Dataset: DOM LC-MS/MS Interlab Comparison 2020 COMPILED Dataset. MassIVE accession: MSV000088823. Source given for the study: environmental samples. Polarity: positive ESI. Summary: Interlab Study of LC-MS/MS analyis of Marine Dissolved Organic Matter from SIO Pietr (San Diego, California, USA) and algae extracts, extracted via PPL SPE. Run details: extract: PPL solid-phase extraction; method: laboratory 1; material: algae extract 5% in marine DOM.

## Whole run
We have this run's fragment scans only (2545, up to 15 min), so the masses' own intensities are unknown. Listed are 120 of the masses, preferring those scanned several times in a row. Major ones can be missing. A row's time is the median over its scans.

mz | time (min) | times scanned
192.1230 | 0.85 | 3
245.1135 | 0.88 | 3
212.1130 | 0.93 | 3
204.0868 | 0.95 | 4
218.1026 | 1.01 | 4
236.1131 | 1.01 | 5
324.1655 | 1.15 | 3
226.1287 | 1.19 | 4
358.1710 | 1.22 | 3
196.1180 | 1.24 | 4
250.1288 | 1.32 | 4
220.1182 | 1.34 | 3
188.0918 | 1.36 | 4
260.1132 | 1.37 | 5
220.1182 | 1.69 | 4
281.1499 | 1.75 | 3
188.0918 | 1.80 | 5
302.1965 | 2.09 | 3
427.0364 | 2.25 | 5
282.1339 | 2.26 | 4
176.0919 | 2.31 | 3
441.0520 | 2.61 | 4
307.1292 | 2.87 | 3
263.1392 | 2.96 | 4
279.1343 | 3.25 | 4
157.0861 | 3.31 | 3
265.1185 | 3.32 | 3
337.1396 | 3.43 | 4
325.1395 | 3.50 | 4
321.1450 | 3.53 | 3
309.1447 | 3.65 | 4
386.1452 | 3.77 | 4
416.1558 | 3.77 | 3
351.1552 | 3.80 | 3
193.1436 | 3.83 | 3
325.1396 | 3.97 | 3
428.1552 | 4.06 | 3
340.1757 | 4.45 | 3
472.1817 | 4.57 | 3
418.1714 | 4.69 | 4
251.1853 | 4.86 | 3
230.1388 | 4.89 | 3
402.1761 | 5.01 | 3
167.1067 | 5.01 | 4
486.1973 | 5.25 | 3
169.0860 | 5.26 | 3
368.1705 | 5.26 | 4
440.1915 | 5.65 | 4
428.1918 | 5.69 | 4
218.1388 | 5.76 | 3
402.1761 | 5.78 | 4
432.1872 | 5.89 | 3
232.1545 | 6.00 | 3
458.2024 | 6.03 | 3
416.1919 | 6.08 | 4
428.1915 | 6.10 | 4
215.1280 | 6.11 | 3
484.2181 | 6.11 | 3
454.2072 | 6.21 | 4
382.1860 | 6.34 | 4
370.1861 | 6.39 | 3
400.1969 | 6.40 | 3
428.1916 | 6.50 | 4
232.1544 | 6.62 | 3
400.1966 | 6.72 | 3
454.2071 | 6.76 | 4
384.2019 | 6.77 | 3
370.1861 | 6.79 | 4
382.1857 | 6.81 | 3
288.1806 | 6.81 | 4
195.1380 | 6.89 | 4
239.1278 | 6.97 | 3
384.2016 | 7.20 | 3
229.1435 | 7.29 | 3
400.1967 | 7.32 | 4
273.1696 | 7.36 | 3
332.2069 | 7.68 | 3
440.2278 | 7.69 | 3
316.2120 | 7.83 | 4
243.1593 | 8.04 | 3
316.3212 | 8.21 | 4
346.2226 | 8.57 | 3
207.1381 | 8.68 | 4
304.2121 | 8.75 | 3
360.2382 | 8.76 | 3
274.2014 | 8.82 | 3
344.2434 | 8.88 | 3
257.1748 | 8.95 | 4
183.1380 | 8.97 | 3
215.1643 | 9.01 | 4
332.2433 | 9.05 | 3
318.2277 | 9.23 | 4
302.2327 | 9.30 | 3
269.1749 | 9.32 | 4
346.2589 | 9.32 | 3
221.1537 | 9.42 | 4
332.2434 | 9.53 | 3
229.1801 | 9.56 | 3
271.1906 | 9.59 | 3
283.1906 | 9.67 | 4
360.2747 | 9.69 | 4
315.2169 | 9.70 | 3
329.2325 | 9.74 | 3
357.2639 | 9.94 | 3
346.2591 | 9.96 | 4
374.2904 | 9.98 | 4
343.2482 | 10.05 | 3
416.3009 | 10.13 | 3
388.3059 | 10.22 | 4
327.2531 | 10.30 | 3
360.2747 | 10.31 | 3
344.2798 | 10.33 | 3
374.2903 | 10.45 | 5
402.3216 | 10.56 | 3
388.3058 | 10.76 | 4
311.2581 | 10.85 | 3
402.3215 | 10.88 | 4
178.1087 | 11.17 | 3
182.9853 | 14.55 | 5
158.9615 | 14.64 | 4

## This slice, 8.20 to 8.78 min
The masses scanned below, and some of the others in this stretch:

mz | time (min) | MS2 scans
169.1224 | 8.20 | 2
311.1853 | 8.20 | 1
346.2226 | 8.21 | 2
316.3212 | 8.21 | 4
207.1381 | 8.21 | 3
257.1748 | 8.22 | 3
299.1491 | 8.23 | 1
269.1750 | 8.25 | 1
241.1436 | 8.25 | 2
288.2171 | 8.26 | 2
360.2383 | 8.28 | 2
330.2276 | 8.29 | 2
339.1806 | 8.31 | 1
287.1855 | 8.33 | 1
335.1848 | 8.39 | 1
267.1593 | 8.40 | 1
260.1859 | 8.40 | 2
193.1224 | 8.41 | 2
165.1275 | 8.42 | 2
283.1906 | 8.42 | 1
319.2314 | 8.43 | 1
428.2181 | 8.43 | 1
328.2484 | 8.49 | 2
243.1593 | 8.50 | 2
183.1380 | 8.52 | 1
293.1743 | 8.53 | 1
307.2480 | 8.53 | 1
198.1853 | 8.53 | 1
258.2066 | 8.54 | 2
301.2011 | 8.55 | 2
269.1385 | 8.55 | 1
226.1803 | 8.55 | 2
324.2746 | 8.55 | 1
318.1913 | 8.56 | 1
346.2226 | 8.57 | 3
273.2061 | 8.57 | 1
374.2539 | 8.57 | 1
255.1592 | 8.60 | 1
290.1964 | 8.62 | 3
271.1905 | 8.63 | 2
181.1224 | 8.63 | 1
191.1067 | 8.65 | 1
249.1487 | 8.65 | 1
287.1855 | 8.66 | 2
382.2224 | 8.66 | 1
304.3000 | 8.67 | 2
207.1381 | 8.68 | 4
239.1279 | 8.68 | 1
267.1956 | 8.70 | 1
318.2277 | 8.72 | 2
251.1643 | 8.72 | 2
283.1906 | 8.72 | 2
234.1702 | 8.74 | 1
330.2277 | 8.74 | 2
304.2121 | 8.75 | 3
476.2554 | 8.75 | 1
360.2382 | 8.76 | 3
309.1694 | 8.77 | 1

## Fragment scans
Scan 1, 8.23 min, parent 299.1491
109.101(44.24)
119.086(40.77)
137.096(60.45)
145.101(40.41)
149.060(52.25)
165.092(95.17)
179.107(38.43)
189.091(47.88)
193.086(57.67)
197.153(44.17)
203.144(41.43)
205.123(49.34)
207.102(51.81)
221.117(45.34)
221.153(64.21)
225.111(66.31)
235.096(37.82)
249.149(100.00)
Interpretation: Likely formula C15H22O6 ([M+H]+, ion C15H23O6+).
Annotated peaks:
  235.096 = C13H15O4+
  221.153 = C14H21O2+ (loss of CH2O4)
  221.117 = C13H17O3+ (loss of C2H6O3)
  207.102 = C12H15O3+ (loss of C3H8O3)
  205.123 = C13H17O2+ (loss of C2H6O4)
  203.144 = C14H19O+ (loss of CH4O5)
  197.153 = C12H21O2+
  193.086 = C11H13O3+
  189.091 = C12H13O2+
  179.107 = C11H15O2+
  165.092 = C10H13O2+
  149.060 = C9H9O2+
  145.101 = C11H13+
  137.096 = C9H13O+
  119.086 = C9H11+
  109.101 = C8H13+

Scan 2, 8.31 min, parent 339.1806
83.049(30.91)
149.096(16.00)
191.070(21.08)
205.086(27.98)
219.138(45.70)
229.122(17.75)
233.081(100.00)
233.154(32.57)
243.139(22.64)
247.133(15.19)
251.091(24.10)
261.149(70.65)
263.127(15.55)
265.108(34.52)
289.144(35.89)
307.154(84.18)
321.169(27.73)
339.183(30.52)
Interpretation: Likely formula C18H26O6 ([M+H]+, ion C18H27O6+).
Annotated peaks:
  339.183 = C18H27O6+ (precursor)
  321.169 = C18H25O5+ (loss of H2O)
  307.154 = C17H23O5+ (loss of CH4O)
  289.144 = C17H21O4+
  265.108 = C14H17O5+ (loss of C4H10O)
  263.127 = C15H19O4+ (loss of C3H8O2)
  261.149 = C16H21O3+ (loss of C2H6O3)
  251.091 = C13H15O5+ (loss of C5H12O)
  247.133 = C15H19O3+ (loss of C3H8O3)
  243.139 = C16H19O2+
  233.154 = C15H21O2+
  229.122 = C15H17O2+
  219.138 = C14H19O2+
  205.086 = C12H13O3+
  191.070 = C11H11O3+
  149.096 = C10H13O+
  83.049 = C5H7O+

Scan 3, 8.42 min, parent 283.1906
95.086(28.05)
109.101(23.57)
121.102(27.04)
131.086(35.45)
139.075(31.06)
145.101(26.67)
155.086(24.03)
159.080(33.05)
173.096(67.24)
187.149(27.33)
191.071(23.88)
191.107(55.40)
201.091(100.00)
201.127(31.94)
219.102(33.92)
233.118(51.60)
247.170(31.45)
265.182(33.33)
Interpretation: Tentative composition C16H27O4+.
Annotated peaks:
  247.170 = C16H23O2+ (loss of 2 H2O)
  201.127 = C14H17O+
  187.149 = C14H19+
  155.086 = C12H11+
  145.101 = C11H13+
  139.075 = C8H11O2+
  131.086 = C10H11+
  121.102 = C9H13+
  109.101 = C8H13+
  95.086 = C7H11+

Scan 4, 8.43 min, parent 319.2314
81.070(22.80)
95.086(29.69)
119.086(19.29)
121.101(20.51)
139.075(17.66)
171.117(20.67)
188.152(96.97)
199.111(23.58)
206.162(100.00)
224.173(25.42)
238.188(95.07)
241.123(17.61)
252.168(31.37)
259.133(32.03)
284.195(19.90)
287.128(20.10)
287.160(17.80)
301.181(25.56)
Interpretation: Tentative composition C16H32NO5+. What was isolated is the M+1 isotope of that ion.

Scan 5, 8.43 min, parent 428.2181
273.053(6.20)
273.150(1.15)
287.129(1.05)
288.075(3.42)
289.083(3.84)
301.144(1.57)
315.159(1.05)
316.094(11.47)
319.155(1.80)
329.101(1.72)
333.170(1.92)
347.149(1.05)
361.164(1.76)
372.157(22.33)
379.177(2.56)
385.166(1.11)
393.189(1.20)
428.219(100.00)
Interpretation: Precursor loses C4H8 to 372.157. Ranked ion formulas (unconfirmed): C23H30N3O5+ 0.73. Top candidate: [M+H]+ of C23H29N3O5. Assuming C23H30N3O5+: assigned product ions: 372.157 C19H22N3O5+, 333.170 C19H25O5+, 319.155 C18H23O5+, 316.094 C15H14N3O5+, 315.159 C19H23O4+, 301.144 C18H21O4+, 289.083 C14H13N2O5+, 287.129 C17H19O4+.

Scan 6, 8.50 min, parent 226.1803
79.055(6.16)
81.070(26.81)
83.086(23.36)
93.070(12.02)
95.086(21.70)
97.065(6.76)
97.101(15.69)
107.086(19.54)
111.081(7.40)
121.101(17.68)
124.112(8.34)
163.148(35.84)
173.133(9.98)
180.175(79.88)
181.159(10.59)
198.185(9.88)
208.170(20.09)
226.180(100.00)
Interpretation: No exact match. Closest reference: Brassylic acid, O=C(O)CCCCCCCCCCCC(=O)O ([M+H-H2O]+ 227.1642), shifted by -0.9840 (+HN -O). Ion formula C13H24NO2+. Reads as O replaced by NH (such as acid to amide). Treat the relationship as a lead only.
Annotated peaks:
  226.180 = C13H24NO2+ (precursor)
  208.170 = C13H22NO+ (loss of H2O)
  181.159 = C12H21O+ (loss of CH3NO)
  180.175 = C12H22N+ (loss of CH2O2)
  173.133 = C13H17+ (loss of 2 H2O + NH3)
  163.148 = C12H19+ (loss of CH5NO2)
  124.112 = C8H14N+
  121.101 = C9H13+
  111.081 = C7H11O+
  107.086 = C8H11+
  97.101 = C7H13+
  97.065 = C6H9O+
  95.086 = C7H11+
  93.070 = C7H9+
  83.086 = C6H11+
  81.070 = C6H9+
  79.055 = C6H7+

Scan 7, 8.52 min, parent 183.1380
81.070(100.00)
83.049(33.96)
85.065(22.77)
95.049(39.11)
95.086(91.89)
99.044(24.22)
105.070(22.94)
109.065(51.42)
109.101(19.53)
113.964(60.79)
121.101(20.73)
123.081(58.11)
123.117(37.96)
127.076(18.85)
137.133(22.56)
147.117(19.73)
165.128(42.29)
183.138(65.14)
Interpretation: Ion formula C11H19O2+; adduct and structure open.
Annotated peaks:
  183.138 = C11H19O2+ (precursor)
  165.128 = C11H17O+ (loss of H2O)
  147.117 = C11H15+ (loss of 2 H2O)
  137.133 = C10H17+ (loss of CH2O2)
  127.076 = C7H11O2+ (loss of C4H8)
  123.117 = C9H15+ (loss of C2H4O2)
  123.081 = C8H11O+ (loss of C3H8O)
  121.101 = C9H13+ (loss of C2H6O2)
  109.101 = C8H13+ (loss of C3H6O2)
  109.065 = C7H9O+ (loss of C4H10O)
  105.070 = C8H9+
  99.044 = C5H7O2+ (loss of C6H12)
  95.086 = C7H11+ (loss of C4H8O2)
  95.049 = C6H7O+ (loss of C5H12O)
  85.065 = C5H9O+ (loss of C6H10O)
  83.049 = C5H7O+
  81.070 = C6H9+

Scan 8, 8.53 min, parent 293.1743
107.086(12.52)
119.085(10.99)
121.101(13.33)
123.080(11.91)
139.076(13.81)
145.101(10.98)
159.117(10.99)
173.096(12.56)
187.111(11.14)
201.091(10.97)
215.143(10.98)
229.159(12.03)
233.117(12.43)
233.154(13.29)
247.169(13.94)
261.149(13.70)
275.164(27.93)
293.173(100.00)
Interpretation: Ion formula C17H25O4+; adduct and structure open.
Annotated peaks:
  293.173 = C17H25O4+ (precursor)
  275.164 = C17H23O3+ (loss of H2O)
  261.149 = C16H21O3+ (loss of CH4O)
  247.169 = C16H23O2+ (loss of CH2O2)
  233.154 = C15H21O2+ (loss of C2H4O2)
  233.117 = C14H17O3+ (loss of C3H8O)
  229.159 = C16H21O+ (loss of CH2O2 + H2O)
  215.143 = C15H19O+ (loss of C2H6O3)
  187.111 = C13H15O+
  173.096 = C12H13O+
  159.117 = C12H15+
  145.101 = C11H13+
  139.076 = C8H11O2+
  123.080 = C8H11O+
  121.101 = C9H13+
  119.085 = C9H11+
  107.086 = C8H11+

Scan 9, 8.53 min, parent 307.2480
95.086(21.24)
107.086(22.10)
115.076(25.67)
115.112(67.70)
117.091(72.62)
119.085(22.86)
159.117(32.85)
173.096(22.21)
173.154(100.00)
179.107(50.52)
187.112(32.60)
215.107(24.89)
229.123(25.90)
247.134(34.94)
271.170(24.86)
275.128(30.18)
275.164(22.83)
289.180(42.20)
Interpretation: Likely formula C16H34O5 ([M+H]+, ion C16H35O5+).
Possible structures for C16H34O5 [M+H]+ (probability):
  CCCCOCC(C)OCC(C)OCC(C)OCC(C)O 0.10
  2-[2-[2-(2-butoxypropoxy)propoxy]propoxy]propan-1-ol, CCCCOC(C)COC(C)COC(C)COC(C)CO 0.04
  other 0.86
Annotated peaks:
  173.154 = C10H21O2+
  159.117 = C12H15+
  119.085 = C9H11+
  117.091 = C6H13O2+
  115.112 = C7H15O+
  115.076 = C6H11O2+
  107.086 = C8H11+
  95.086 = C7H11+

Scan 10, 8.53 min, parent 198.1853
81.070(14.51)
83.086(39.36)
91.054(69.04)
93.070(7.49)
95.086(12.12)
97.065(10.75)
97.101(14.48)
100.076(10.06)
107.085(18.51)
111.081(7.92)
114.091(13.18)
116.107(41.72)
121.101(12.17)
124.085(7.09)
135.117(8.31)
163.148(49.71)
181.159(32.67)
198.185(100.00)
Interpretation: Ion formula C12H24NO+; adduct and structure open.
Possible structures for C12H25NO2 [M+H-H2O]+ (probability):
  3-hydroxydodecanamide, CCCCCCCCCC(O)CC(N)=O 0.07
  CCCCCCC(O)CCCCC(N)=O (in silico) 0.03
  other 0.90
Annotated peaks:
  198.185 = C12H24NO+ (precursor)
  181.159 = C12H21O+ (loss of NH3)
  163.148 = C12H19+ (loss of H2O + NH3)
  135.117 = C10H15+
  121.101 = C9H13+
  116.107 = C6H14NO+ (loss of C6H10)
  114.091 = C6H12NO+ (loss of C6H12)
  111.081 = C7H11O+ (loss of C5H13N)
  107.085 = C8H11+
  100.076 = C5H10NO+ (loss of C7H14)
  97.101 = C7H13+
  97.065 = C6H9O+
  95.086 = C7H11+
  93.070 = C7H9+
  91.054 = C7H7+
  83.086 = C6H11+
  81.070 = C6H9+

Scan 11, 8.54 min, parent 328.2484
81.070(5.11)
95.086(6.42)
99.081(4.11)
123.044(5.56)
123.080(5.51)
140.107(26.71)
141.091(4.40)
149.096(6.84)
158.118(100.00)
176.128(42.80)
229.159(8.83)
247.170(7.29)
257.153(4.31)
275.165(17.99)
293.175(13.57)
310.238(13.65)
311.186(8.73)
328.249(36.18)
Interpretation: [M+H]+ of C18H33NO4; probably CC(C)CC1NC(=O)CCCCCCCC(C)OC(=O)CC1O or a near isomer.
Annotated peaks:
  328.249 = C18H34NO4+ (precursor)
  310.238 = C18H32NO3+ (loss of H2O)
  247.170 = C16H23O2+
  229.159 = C16H21O+
  176.128 = C8H18NO3+
  158.118 = C8H16NO2+
  149.096 = C10H13O+
  141.091 = C8H13O2+
  140.107 = C8H14NO+
  123.080 = C8H11O+
  123.044 = C7H7O2+
  99.081 = C6H11O+
  95.086 = C7H11+
  81.070 = C6H9+

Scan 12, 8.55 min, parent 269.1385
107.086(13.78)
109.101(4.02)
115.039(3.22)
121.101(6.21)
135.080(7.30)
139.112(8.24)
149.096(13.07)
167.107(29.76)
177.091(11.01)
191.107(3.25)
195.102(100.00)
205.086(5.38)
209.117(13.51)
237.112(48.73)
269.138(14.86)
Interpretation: Ion formula C14H21O5+; adduct and structure open.
Annotated peaks:
  269.138 = C14H21O5+ (precursor)
  237.112 = C13H17O4+ (loss of CH4O)
  209.117 = C12H17O3+ (loss of C2H4O2)
  205.086 = C12H13O3+
  195.102 = C11H15O3+ (loss of C3H6O2)
  177.091 = C11H13O2+ (loss of C3H8O3)
  167.107 = C10H15O2+
  149.096 = C10H13O+
  139.112 = C9H15O+
  135.080 = C9H11O+
  121.101 = C9H13+
  109.101 = C8H13+
  107.086 = C8H11+

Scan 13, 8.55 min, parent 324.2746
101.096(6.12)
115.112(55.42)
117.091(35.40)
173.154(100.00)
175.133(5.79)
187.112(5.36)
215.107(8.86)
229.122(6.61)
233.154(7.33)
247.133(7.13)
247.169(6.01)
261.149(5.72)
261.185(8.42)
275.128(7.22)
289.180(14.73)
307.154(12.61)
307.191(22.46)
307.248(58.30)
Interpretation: Comes out with scan 9, and together they fit one molecule, C16H34O5, as [M+H]+ there and [M+NH4]+ here. That would make the ion C16H38NO5+.
Possible structures for C16H34O5 [M+NH4]+ (probability):
  CCCCOCC(C)OCC(C)OCC(C)OCC(C)O 0.09
  3-[3-[3-(3-butoxypropoxy)propoxy]propoxy]propan-1-ol, CCCCOCCCOCCCOCCCOCCCO 0.08
  other 0.83
Annotated peaks:
  307.248 = C16H35O5+ (loss of NH3)
  175.133 = C9H19O3+
  173.154 = C10H21O2+
  117.091 = C6H13O2+
  115.112 = C7H15O+
  101.096 = C6H13O+

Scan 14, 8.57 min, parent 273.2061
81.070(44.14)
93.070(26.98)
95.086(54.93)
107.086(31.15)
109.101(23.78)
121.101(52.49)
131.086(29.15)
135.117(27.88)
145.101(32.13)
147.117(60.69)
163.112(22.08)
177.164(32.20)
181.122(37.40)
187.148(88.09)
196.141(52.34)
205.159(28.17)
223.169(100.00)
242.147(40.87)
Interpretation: Likely formula C15H28O4 ([M+H]+, ion C15H29O4+).
Annotated peaks:
  223.169 = C14H23O2+
  205.159 = C14H21O+
  187.148 = C14H19+
  177.164 = C13H21+
  147.117 = C11H15+
  145.101 = C11H13+
  135.117 = C10H15+
  131.086 = C10H11+
  121.101 = C9H13+
  109.101 = C8H13+
  107.086 = C8H11+
  95.086 = C7H11+
  93.070 = C7H9+
  81.070 = C6H9+

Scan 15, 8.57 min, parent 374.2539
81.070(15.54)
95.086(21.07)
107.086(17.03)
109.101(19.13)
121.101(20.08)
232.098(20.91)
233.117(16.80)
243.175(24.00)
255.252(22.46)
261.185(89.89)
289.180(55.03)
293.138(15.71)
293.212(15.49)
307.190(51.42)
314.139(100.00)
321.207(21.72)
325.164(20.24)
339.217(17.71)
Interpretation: Likely formula C19H32O6 ([M+NH4]+, ion C19H36NO6+).
Annotated peaks:
  339.217 = C19H31O5+ (loss of H2O + NH3)
  321.207 = C19H29O4+ (loss of 2 H2O + NH3)
  307.190 = C18H27O4+
  293.212 = C18H29O3+
  289.180 = C18H25O3+
  261.185 = C17H25O2+
  243.175 = C17H23O+
  121.101 = C9H13+
  109.101 = C8H13+
  107.086 = C8H11+
  95.086 = C7H11+
  81.070 = C6H9+

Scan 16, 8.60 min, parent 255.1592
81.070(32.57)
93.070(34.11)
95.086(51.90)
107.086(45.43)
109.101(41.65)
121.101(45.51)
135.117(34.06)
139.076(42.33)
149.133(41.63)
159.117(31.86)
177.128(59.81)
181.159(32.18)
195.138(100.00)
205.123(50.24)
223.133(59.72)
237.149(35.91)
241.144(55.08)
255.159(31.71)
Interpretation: Ion formula C14H23O4+; adduct and structure open.
Annotated peaks:
  255.159 = C14H23O4+ (precursor)
  241.144 = C13H21O4+ (loss of CH2)
  237.149 = C14H21O3+ (loss of H2O)
  223.133 = C13H19O3+ (loss of CH4O)
  205.123 = C13H17O2+
  195.138 = C12H19O2+ (loss of C2H4O2)
  181.159 = C12H21O+ (loss of C2H2O3)
  177.128 = C12H17O+ (loss of C2H6O3)
  159.117 = C12H15+
  149.133 = C11H17+
  139.076 = C8H11O2+
  135.117 = C10H15+
  121.101 = C9H13+
  109.101 = C8H13+
  107.086 = C8H11+
  95.086 = C7H11+
  93.070 = C7H9+
  81.070 = C6H9+

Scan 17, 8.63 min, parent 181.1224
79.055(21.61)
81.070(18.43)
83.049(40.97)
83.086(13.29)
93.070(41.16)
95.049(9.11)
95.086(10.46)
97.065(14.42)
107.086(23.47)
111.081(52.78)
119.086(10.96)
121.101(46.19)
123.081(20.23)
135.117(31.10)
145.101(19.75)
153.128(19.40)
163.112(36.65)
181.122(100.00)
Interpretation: Ion formula C11H17O2+; adduct and structure open.
Annotated peaks:
  181.122 = C11H17O2+ (precursor)
  163.112 = C11H15O+ (loss of H2O)
  153.128 = C10H17O+ (loss of CO)
  145.101 = C11H13+ (loss of 2 H2O)
  135.117 = C10H15+ (loss of CH2O2)
  123.081 = C8H11O+ (loss of C3H6O)
  121.101 = C9H13+ (loss of C2H4O2)
  119.086 = C9H11+ (loss of C2H6O2)
  111.081 = C7H11O+ (loss of C4H6O)
  107.086 = C8H11+ (loss of C3H6O2)
  97.065 = C6H9O+ (loss of C5H8O)
  95.086 = C7H11+ (loss of C4H6O2)
  95.049 = C6H7O+ (loss of C5H10O)
  93.070 = C7H9+ (loss of C4H8O2)
  83.086 = C6H11+ (loss of C5H6O2)
  83.049 = C5H7O+ (loss of C6H10O)
  81.070 = C6H9+
  79.055 = C6H7+

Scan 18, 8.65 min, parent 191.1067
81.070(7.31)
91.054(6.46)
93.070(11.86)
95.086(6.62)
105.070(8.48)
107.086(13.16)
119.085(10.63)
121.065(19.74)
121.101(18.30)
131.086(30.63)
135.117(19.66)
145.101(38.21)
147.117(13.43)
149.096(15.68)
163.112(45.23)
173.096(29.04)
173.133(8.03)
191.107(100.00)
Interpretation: Ion formula C12H15O2+; adduct and structure open.
Annotated peaks:
  191.107 = C12H15O2+ (precursor)
  173.096 = C12H13O+ (loss of H2O)
  163.112 = C11H15O+ (loss of CO)
  149.096 = C10H13O+ (loss of C2H2O)
  147.117 = C11H15+ (loss of CO2)
  145.101 = C11H13+ (loss of CH2O2)
  135.117 = C10H15+ (loss of C2O2)
  131.086 = C10H11+ (loss of C2H4O2)
  121.101 = C9H13+ (loss of C3H2O2)
  121.065 = C8H9O+ (loss of C4H6O)
  119.085 = C9H11+ (loss of C3H4O2)
  107.086 = C8H11+ (loss of C4H4O2)
  105.070 = C8H9+ (loss of C4H6O2)
  95.086 = C7H11+ (loss of C5H4O2)
  93.070 = C7H9+ (loss of C5H6O2)
  91.054 = C7H7+
  81.070 = C6H9+

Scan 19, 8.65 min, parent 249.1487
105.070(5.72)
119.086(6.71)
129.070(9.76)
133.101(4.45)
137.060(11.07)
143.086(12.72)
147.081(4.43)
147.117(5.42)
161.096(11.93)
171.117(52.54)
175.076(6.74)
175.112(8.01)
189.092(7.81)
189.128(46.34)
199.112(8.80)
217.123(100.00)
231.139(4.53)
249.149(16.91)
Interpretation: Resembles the [M+H]+ spectrum of a known compound (CC1C(=O)OC2C1CCC1(C)C(=O)C(=O)C(O)C(C)C21, m/z 281.1384); the precursor differs by -O2. So [M+H]+ of C15H20O3. The formula is firmer than the structure.
Annotated peaks:
  249.149 = C15H21O3+ (precursor)
  231.139 = C15H19O2+ (loss of H2O)
  217.123 = C14H17O2+ (loss of CH4O)
  199.112 = C14H15O+
  189.128 = C13H17O+ (loss of C2H4O2)
  189.092 = C12H13O2+ (loss of C3H8O)
  175.112 = C12H15O+ (loss of C3H6O2)
  175.076 = C11H11O2+ (loss of C4H10O)
  171.117 = C13H15+ (loss of C2H6O3)
  161.096 = C11H13O+ (loss of C4H8O2)
  147.117 = C11H15+
  147.081 = C10H11O+
  143.086 = C11H11+
  133.101 = C10H13+
  129.070 = C10H9+
  119.086 = C9H11+
  105.070 = C8H9+

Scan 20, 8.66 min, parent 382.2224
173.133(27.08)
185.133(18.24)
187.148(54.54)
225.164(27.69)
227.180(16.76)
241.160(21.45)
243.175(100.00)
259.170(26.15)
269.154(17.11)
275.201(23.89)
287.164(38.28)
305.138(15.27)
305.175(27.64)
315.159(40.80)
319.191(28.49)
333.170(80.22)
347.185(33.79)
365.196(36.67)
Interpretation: Likely formula C20H28O6 ([M+NH4]+, ion C20H32NO6+).
Annotated peaks:
  365.196 = C20H29O6+ (loss of NH3)
  347.185 = C20H27O5+ (loss of H2O + NH3)
  333.170 = C19H25O5+
  319.191 = C19H27O4+ (loss of CH5NO2)
  315.159 = C19H23O4+
  305.175 = C18H25O4+ (loss of C2H7NO2)
  305.138 = C17H21O5+
  287.164 = C18H23O3+
  275.201 = C18H27O2+
  269.154 = C18H21O2+
  259.170 = C17H23O2+
  243.175 = C17H23O+
  241.160 = C17H21O+
  227.180 = C17H23+
  225.164 = C17H21+
  187.148 = C14H19+
  185.133 = C14H17+
  173.133 = C13H17+

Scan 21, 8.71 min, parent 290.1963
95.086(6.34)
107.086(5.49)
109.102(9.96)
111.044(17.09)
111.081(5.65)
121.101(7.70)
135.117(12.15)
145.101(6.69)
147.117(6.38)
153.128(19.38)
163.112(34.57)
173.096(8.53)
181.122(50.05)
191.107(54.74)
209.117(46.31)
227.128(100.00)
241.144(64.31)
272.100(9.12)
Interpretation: Level 3: related to the [M+NH4]+ ion of 4-Oxododecanedioic acid, O=C(O)CCCCCCCC(=O)CCC(=O)O, with +C2H4 (+28.0313 Da). Likely C14H24O5, observed as [M+NH4]+. The scaffold is a hypothesis.
Annotated peaks:
  227.128 = C12H19O4+
  209.117 = C12H17O3+
  191.107 = C12H15O2+
  181.122 = C11H17O2+
  173.096 = C12H13O+
  163.112 = C11H15O+
  153.128 = C10H17O+
  147.117 = C11H15+
  145.101 = C11H13+
  135.117 = C10H15+
  121.101 = C9H13+
  111.081 = C7H11O+
  111.044 = C6H7O2+
  109.102 = C8H13+
  107.086 = C8H11+
  95.086 = C7H11+

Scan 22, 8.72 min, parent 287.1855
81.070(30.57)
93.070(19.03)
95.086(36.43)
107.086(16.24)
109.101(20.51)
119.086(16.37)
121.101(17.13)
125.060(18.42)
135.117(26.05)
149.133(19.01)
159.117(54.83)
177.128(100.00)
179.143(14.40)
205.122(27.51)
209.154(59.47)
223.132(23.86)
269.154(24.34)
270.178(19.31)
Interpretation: Likely formula C15H26O5 ([M+H]+, ion C15H27O5+).
Annotated peaks:
  209.154 = C13H21O2+ (loss of C2H6O3)
  205.122 = C13H17O2+
  179.143 = C12H19O+
  177.128 = C12H17O+
  159.117 = C12H15+
  149.133 = C11H17+
  135.117 = C10H15+
  125.060 = C7H9O2+
  121.101 = C9H13+
  119.086 = C9H11+
  109.101 = C8H13+
  107.086 = C8H11+
  95.086 = C7H11+
  93.070 = C7H9+
  81.070 = C6H9+

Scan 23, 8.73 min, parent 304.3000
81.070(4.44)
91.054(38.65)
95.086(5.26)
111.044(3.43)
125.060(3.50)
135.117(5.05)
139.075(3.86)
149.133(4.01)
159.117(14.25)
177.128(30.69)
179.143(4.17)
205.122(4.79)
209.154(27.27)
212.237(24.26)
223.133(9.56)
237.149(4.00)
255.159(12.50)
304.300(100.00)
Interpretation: [M]+ of C21H38N; a weak lead is Benzododecinium, CCCCCCCCCCCC[N+](C)(C)Cc1ccccc1 or something close to it.
Possible structures for C21H38N [M]+ (probability):
  Benzododecinium, CCCCCCCCCCCC[N+](C)(C)Cc1ccccc1 0.18
  other 0.82
Annotated peaks:
  304.300 = C21H38N+ (precursor)
  212.237 = C14H30N+ (loss of C7H8)
  159.117 = C12H15+
  149.133 = C11H17+
  135.117 = C10H15+
  95.086 = C7H11+
  91.054 = C7H7+
  81.070 = C6H9+

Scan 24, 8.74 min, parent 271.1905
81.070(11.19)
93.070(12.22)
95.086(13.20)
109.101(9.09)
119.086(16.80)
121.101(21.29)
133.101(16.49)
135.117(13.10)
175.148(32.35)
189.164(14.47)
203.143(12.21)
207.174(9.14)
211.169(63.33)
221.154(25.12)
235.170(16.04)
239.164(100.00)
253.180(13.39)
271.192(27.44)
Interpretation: Likely formula C15H26O4 ([M+H]+, ion C15H27O4+).
Annotated peaks:
  271.192 = C15H27O4+ (precursor)
  253.180 = C15H25O3+ (loss of H2O)
  239.164 = C14H23O3+ (loss of CH4O)
  235.170 = C15H23O2+ (loss of 2 H2O)
  221.154 = C14H21O2+
  211.169 = C13H23O2+ (loss of C2H4O2)
  207.174 = C14H23O+ (loss of CH2O2 + H2O)
  203.143 = C14H19O+
  189.164 = C14H21+
  175.148 = C13H19+
  135.117 = C10H15+
  133.101 = C10H13+
  121.101 = C9H13+
  119.086 = C9H11+
  109.101 = C8H13+
  95.086 = C7H11+
  93.070 = C7H9+
  81.070 = C6H9+

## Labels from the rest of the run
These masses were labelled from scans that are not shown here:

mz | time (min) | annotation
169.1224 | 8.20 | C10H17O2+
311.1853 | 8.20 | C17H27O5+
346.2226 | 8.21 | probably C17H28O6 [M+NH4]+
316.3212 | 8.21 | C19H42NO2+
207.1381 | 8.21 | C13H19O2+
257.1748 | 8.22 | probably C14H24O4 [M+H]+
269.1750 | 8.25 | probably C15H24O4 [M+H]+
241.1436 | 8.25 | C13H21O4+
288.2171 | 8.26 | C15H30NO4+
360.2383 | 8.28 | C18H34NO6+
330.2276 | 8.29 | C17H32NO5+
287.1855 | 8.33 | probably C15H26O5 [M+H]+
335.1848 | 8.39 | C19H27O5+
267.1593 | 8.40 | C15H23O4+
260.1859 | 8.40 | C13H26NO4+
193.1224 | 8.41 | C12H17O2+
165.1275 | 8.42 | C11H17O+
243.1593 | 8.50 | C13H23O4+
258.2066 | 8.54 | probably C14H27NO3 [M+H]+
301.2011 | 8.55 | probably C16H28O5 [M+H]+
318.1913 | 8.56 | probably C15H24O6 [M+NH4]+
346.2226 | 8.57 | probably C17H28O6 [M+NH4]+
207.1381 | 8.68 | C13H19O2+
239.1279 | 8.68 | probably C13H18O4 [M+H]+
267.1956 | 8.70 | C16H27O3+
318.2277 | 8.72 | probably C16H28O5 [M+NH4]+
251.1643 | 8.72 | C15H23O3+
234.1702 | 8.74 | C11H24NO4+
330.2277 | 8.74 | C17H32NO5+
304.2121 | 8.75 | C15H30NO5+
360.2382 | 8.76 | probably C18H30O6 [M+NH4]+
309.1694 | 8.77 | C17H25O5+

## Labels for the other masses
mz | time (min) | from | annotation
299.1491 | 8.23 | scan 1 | probably C15H22O6 [M+H]+
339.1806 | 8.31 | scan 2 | probably C18H26O6 [M+H]+
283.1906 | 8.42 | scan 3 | tentatively C16H27O4+
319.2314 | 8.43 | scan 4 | perhaps an isotope peak of C16H32NO5+
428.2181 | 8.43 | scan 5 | unknown
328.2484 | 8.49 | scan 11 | likely CC(C)CC1NC(=O)CCCCCCCC(C)OC(=O)CC1O or an isomer, C18H33NO4 [M+H]+
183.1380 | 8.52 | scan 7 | C11H19O2+
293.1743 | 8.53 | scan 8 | C17H25O4+
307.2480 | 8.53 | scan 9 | probably C16H34O5 [M+H]+
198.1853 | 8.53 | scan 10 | C12H24NO+
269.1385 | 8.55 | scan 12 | C14H21O5+
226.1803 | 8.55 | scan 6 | C13H24NO2+
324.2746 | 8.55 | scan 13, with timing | probably [M+NH4]+ of the molecule that gives 307.2480 (C16H34O5)
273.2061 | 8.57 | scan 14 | probably C15H28O4 [M+H]+
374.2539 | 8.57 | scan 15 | probably C19H32O6 [M+NH4]+
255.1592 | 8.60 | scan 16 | C14H23O4+
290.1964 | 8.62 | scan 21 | probably C14H24O5 [M+NH4]+
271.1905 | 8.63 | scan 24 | probably C15H26O4 [M+H]+
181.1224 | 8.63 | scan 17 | C11H17O2+
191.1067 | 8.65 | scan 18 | C12H15O2+
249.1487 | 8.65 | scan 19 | probably C15H20O3 [M+H]+
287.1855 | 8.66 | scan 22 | probably C15H26O5 [M+H]+
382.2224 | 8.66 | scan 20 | probably C20H28O6 [M+NH4]+
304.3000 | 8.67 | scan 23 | tentatively Benzododecinium or an isomer, C21H38N [M]+, usually a lab contaminant
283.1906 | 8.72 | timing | probably [M+H-H2O]+ of the molecule that gives 318.2277 (C16H28O5)
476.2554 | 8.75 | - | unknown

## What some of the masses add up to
- At 8.53 min, 2 masses probably come from one molecule, C16H34O5: 307.2480 [M+H]+ and 324.2746 [M+NH4]+.
- At 8.72 min, 2 masses probably come from one molecule, C16H28O5: 318.2277 [M+NH4]+ and 283.1906 [M+H-H2O]+.